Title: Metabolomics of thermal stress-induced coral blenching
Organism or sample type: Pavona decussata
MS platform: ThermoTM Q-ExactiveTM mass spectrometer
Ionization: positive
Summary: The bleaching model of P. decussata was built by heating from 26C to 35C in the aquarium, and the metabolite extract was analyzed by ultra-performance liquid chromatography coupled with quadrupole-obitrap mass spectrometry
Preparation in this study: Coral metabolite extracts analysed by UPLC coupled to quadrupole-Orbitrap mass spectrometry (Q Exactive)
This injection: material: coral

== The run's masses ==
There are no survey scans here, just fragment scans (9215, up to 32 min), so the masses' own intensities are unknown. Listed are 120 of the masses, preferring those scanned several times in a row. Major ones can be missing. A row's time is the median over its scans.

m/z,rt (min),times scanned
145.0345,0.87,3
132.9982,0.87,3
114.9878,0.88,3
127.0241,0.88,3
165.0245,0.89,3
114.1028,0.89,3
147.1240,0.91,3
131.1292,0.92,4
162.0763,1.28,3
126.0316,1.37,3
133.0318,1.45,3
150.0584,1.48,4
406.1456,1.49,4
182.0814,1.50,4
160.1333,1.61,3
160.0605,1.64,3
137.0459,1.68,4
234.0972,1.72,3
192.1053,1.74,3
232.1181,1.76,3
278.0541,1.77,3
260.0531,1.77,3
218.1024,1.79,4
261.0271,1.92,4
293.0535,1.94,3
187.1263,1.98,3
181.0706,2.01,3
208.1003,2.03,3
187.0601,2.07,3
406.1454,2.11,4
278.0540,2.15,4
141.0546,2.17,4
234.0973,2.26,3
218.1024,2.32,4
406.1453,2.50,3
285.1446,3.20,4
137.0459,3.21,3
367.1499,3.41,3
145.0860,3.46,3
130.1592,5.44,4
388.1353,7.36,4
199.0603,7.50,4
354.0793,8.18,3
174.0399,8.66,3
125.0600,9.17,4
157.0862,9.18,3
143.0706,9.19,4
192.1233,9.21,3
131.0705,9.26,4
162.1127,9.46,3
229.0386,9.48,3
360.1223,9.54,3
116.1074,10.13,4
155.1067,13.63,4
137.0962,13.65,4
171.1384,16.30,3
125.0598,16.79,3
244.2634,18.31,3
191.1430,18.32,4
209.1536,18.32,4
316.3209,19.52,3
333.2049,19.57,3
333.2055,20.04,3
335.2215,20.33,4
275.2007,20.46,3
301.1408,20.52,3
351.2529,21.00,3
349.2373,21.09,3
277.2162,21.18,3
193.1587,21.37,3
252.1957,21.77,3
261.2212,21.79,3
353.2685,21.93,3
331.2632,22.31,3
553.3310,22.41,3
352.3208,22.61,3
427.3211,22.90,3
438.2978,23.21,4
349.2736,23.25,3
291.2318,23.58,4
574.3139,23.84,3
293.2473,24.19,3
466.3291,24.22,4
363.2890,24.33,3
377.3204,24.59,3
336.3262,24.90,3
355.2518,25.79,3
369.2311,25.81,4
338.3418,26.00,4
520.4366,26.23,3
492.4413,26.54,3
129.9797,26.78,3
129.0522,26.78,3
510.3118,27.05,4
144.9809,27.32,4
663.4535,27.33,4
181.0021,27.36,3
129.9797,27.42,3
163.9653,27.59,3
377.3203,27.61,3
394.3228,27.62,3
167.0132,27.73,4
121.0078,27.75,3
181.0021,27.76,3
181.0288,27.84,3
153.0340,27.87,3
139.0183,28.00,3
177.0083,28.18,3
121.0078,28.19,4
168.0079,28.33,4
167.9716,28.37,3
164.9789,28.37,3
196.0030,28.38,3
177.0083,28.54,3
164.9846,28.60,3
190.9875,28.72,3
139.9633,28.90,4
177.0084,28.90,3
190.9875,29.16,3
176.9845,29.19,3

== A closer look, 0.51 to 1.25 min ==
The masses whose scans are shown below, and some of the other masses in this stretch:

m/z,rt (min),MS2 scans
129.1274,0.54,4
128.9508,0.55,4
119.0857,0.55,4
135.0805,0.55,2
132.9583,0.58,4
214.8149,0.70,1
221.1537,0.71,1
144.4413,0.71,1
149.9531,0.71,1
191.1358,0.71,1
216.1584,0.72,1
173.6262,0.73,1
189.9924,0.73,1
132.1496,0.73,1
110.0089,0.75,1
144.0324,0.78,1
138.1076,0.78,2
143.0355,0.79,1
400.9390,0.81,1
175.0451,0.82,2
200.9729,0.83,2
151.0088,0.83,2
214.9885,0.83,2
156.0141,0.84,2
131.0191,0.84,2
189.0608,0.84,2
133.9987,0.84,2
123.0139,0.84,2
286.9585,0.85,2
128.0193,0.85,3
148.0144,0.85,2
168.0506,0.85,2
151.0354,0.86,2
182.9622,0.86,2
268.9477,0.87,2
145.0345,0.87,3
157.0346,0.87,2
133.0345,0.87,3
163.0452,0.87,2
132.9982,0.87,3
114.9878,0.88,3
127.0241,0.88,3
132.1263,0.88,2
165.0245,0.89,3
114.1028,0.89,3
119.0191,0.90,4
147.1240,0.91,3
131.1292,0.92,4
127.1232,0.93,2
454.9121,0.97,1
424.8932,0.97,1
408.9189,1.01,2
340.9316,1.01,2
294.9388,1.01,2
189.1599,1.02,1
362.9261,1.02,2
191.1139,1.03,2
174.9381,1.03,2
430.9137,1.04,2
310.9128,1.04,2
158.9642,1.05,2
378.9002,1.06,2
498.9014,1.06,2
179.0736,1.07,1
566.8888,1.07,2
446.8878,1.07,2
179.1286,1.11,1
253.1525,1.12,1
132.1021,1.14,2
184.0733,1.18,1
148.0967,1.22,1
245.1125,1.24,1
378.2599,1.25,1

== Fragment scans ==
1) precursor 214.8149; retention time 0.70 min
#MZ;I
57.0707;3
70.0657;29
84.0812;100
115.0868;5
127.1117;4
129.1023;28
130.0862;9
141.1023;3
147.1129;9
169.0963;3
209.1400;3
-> No confident formula. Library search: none.

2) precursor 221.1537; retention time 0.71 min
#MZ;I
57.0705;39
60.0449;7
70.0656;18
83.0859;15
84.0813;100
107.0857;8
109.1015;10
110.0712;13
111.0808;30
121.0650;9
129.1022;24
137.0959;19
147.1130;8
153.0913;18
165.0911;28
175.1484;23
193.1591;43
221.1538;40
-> Losses from the precursor: CO to 193.1591, CH2O2 to 175.1484, C4H8 to 165.0911, C5H8 to 153.0913. Low-mass fragments fit 121.0650 C8H9O+, 111.0808 C7H11O+, 109.1015 C8H13+, 107.0857 C8H11+, 84.0813 C5H10N+, 83.0859 C6H11+, 70.0656 C4H8N+, 57.0705 C4H9+. No confident formula. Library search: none.

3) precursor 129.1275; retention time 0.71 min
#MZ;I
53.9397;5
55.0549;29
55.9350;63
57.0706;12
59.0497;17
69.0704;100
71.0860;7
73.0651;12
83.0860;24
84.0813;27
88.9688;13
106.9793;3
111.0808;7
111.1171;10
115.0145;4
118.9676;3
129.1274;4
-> Losses from the precursor: H2O to 111.1171, C2H6O to 83.0860, C4H8 to 73.0651. Low-mass fragments fit 111.1171 C8H15+, 84.0813 C5H10N+, 83.0860 C6H11+, 73.0651 C4H9O+, 71.0860 C5H11+, 69.0704 C5H9+, 59.0497 C3H7O+, 57.0706 C4H9+, 55.0549 C4H7+. No confident formula. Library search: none.

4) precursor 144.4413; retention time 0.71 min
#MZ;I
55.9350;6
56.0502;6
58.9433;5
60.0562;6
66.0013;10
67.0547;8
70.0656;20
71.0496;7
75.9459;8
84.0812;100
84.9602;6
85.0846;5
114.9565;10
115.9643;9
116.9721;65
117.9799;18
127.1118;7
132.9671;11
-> No confident formula. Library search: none.

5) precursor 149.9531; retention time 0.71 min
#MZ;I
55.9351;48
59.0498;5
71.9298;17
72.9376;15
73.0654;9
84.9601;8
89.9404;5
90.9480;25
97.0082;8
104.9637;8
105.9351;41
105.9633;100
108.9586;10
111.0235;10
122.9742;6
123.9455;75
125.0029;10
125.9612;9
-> Reads as inorganic or metal-containing ion.

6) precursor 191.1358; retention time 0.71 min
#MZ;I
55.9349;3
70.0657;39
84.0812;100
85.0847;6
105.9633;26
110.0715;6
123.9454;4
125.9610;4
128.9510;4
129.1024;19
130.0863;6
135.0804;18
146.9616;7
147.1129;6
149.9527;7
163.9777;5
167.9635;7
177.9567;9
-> Low-mass fragments fit 147.1129 C6H15N2O2+. No confident formula. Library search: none.

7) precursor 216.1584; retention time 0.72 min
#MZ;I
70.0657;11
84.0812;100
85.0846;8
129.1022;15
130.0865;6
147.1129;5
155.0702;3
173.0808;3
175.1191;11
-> Low-mass fragments fit 147.1129 C6H15N2O2+, 130.0865 C6H12NO2+, 84.0812 C5H10N+, 70.0657 C4H8N+. No confident formula. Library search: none.

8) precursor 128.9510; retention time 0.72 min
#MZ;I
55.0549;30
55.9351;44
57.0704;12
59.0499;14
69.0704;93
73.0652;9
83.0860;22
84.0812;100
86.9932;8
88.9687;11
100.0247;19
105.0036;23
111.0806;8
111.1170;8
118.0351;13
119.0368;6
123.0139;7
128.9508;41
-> No confident formula. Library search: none.

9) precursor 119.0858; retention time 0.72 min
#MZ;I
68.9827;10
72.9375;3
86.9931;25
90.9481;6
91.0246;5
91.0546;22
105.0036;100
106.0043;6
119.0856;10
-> Losses from the precursor: C2H4 to 91.0546. Low-mass fragments fit 91.0546 C7H7+. No confident formula. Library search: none.

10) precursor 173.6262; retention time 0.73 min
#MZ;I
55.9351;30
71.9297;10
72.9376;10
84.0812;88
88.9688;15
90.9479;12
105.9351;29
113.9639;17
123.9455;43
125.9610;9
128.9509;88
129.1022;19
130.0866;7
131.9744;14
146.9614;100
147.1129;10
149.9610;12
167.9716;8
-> Reads as inorganic or metal-containing ion.

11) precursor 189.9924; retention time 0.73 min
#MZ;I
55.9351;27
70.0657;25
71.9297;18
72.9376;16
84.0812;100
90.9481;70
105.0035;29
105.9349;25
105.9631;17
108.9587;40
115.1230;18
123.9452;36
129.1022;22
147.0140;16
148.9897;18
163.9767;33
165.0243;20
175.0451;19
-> Reads as inorganic or metal-containing ion.

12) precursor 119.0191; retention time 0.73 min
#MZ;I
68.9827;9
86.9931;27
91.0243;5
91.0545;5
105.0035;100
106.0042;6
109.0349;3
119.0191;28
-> Likely magnesium adduct ion: MgC2H7O4+.

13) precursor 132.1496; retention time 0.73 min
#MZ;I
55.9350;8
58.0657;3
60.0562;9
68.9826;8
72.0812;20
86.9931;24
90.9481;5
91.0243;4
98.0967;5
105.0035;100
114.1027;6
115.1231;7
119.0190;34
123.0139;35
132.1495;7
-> Likely formula C6H17N3 ([M+H]+, ion C6H18N3+). Much of the strong signal is not assigned to this ion.

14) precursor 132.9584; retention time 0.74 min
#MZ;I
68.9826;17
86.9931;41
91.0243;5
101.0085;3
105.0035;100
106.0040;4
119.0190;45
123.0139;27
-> Reads as inorganic or metal-containing ion. A better scan would help confirm this.

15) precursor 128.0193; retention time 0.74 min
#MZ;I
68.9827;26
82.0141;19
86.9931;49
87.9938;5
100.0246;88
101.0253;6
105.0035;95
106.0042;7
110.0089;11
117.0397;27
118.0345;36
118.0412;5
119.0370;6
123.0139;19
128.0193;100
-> Likely magnesium adduct ion: MgC3H6NO3+.

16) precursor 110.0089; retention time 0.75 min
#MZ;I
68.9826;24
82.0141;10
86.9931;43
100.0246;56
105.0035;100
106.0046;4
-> Likely magnesium adduct ion: MgC3H4NO2+.

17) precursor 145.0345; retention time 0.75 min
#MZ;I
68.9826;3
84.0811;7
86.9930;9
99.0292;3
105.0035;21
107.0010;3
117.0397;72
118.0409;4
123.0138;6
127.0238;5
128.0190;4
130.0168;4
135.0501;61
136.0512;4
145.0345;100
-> Likely magnesium adduct ion: MgC4H9O4+.

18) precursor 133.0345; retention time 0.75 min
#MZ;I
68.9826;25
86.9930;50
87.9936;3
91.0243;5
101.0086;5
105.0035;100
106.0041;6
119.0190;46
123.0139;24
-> Likely magnesium adduct ion: MgC3H9O4+.

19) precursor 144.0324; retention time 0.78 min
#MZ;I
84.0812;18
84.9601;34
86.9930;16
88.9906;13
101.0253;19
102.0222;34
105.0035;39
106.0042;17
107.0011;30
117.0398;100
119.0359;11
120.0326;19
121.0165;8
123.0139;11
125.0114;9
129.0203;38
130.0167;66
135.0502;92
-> Losses from the precursor: C2H2O to 102.0222, C3H9N to 84.9601. No confident formula. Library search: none.

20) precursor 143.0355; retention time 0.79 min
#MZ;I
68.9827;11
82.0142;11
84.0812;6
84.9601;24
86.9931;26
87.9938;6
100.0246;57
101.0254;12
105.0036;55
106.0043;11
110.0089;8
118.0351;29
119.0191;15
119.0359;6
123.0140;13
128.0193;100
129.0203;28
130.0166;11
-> No confident formula. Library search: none.

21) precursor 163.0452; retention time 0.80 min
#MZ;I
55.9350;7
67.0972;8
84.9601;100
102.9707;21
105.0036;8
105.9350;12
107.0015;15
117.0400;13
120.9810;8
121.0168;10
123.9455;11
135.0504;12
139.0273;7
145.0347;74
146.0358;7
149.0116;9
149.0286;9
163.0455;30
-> Losses from the precursor: H2O to 145.0347, CO to 135.0504, CH2O2 to 117.0400. No confident formula. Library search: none.

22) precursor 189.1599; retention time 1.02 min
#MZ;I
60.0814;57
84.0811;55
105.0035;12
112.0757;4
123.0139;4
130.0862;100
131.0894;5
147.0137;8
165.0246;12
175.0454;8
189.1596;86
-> [M+H]+, C9H20N2O2, C[N+](C)(C)CCCCC(N)C(=O)[O-], Nepsilon,nepsilon,nepsilon-trimethyllysine [level 2].
Peak formulas, by exact mass:
  189.1596: C9H21N2O2+ precursor
  130.0862: C6H12NO2+ (C3H9N lost)
  84.0811: C5H10N+
  60.0814: C3H10N+ protonated trimethylamine

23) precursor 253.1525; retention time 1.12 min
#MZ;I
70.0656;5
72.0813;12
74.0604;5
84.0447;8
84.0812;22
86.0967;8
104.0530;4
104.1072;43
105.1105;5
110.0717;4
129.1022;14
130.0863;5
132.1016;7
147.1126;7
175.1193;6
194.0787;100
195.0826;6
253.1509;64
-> Losses from the precursor: C3H9N to 194.0787. Low-mass fragments fit 147.1126 C6H15N2O2+, 130.0863 C6H12NO2+, 129.1022 C6H13N2O+, 104.1072 C5H14NO+, 86.0967 C5H12N+, 84.0812 C5H10N+, 84.0447 C4H6NO+, 74.0604 C3H8NO+, 72.0813 C4H10N+, 70.0656 C4H8N+. No confident formula. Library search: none.

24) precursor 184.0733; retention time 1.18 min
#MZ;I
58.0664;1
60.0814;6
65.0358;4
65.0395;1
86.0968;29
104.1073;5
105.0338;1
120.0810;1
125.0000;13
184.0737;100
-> [M]+, C5H15NO4P, C[N+](C)(C)CCOP(=O)(O)O, Phosphocholine [level 2].
Peak formulas, by exact mass:
  184.0737: C5H15NO4P+ precursor
  125.0000: C2H6O4P+ (C3H9N lost)
  104.1073: C5H14NO+ choline
  86.0968: C5H12N+ (H3PO4 lost)
  60.0814: C3H10N+ protonated trimethylamine

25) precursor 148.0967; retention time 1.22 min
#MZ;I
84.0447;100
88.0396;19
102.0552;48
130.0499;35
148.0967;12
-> Ion formula C6H14NO3+; adduct and structure open.
Peak formulas, by exact mass:
  148.0967: C6H14NO3+ precursor
  102.0552: C4H8NO2+ (C2H6O lost)
  88.0396: C3H6NO2+ (C3H8O lost)
  84.0447: C4H6NO+

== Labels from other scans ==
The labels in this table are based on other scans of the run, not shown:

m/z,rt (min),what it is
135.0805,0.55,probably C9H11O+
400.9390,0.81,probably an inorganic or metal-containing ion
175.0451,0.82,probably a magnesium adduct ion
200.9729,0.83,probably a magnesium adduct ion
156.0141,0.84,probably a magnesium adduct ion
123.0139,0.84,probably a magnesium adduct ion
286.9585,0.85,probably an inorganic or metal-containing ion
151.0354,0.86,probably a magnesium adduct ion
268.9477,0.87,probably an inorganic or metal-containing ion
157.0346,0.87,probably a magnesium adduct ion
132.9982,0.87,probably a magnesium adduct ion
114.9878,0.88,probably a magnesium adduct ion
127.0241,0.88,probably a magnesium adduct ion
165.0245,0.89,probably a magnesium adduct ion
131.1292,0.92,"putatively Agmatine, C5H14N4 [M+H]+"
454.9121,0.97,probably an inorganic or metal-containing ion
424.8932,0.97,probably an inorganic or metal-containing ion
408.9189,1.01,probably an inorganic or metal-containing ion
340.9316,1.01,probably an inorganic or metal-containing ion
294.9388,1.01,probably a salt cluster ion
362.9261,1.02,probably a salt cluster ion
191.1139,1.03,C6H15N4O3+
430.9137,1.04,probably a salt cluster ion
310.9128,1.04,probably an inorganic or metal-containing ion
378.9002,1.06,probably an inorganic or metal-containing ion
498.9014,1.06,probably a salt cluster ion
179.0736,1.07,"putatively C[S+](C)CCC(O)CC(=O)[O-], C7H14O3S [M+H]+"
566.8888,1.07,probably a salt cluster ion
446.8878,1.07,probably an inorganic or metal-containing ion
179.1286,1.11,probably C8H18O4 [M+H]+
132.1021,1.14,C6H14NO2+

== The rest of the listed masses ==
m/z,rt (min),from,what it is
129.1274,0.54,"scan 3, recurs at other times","unassigned (perhaps background, or a peak's tail)"
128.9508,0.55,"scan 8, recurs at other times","unassigned (perhaps background, or a peak's tail)"
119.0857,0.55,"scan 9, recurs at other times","unassigned (perhaps background, or a peak's tail)"
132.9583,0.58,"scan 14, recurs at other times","probably an inorganic or metal-containing ion (perhaps background, or a peak's tail)"
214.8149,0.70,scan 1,unassigned
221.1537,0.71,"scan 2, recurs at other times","unassigned (perhaps background, or a peak's tail)"
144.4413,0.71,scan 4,unassigned
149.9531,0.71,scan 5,probably an inorganic or metal-containing ion
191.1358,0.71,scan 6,unassigned
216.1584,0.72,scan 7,unassigned
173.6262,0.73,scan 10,probably an inorganic or metal-containing ion
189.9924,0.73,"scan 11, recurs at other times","probably an inorganic or metal-containing ion (perhaps background, or a peak's tail)"
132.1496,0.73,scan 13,probably C6H17N3 [M+H]+ (the spectrum may be mixed)
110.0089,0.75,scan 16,probably a magnesium adduct ion
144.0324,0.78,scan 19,unassigned
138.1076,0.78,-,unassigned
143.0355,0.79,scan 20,unassigned
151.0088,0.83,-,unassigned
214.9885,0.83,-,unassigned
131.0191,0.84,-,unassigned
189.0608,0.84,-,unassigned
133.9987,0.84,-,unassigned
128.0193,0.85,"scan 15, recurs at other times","probably a magnesium adduct ion (perhaps background, or a peak's tail)"
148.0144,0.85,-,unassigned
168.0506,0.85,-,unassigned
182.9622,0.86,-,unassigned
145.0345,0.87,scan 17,probably a magnesium adduct ion
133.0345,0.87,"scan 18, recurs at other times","probably a magnesium adduct ion (perhaps background, or a peak's tail)"
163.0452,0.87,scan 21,unassigned
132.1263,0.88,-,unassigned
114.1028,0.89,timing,probably [M+H-NH3]+ of the molecule that gives 131.1292 (putatively Agmatine)
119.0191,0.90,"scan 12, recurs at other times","probably a magnesium adduct ion (perhaps background, or a peak's tail)"
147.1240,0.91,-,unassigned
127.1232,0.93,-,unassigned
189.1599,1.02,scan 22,"putatively Nepsilon,nepsilon,nepsilon-trimethyllysine, C9H20N2O2 [M+H]+"
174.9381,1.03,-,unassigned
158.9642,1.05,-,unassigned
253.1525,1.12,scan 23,unassigned
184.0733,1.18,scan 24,"putatively Phosphocholine, C5H15NO4P [M]+"
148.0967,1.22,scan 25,C6H14NO3+
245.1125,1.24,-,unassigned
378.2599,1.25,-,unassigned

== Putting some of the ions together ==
- At 0.92 min, 2 masses probably come from one molecule, putatively Agmatine (C5H14N4): 131.1292 [M+H]+ and 114.1028 [M+H-NH3]+.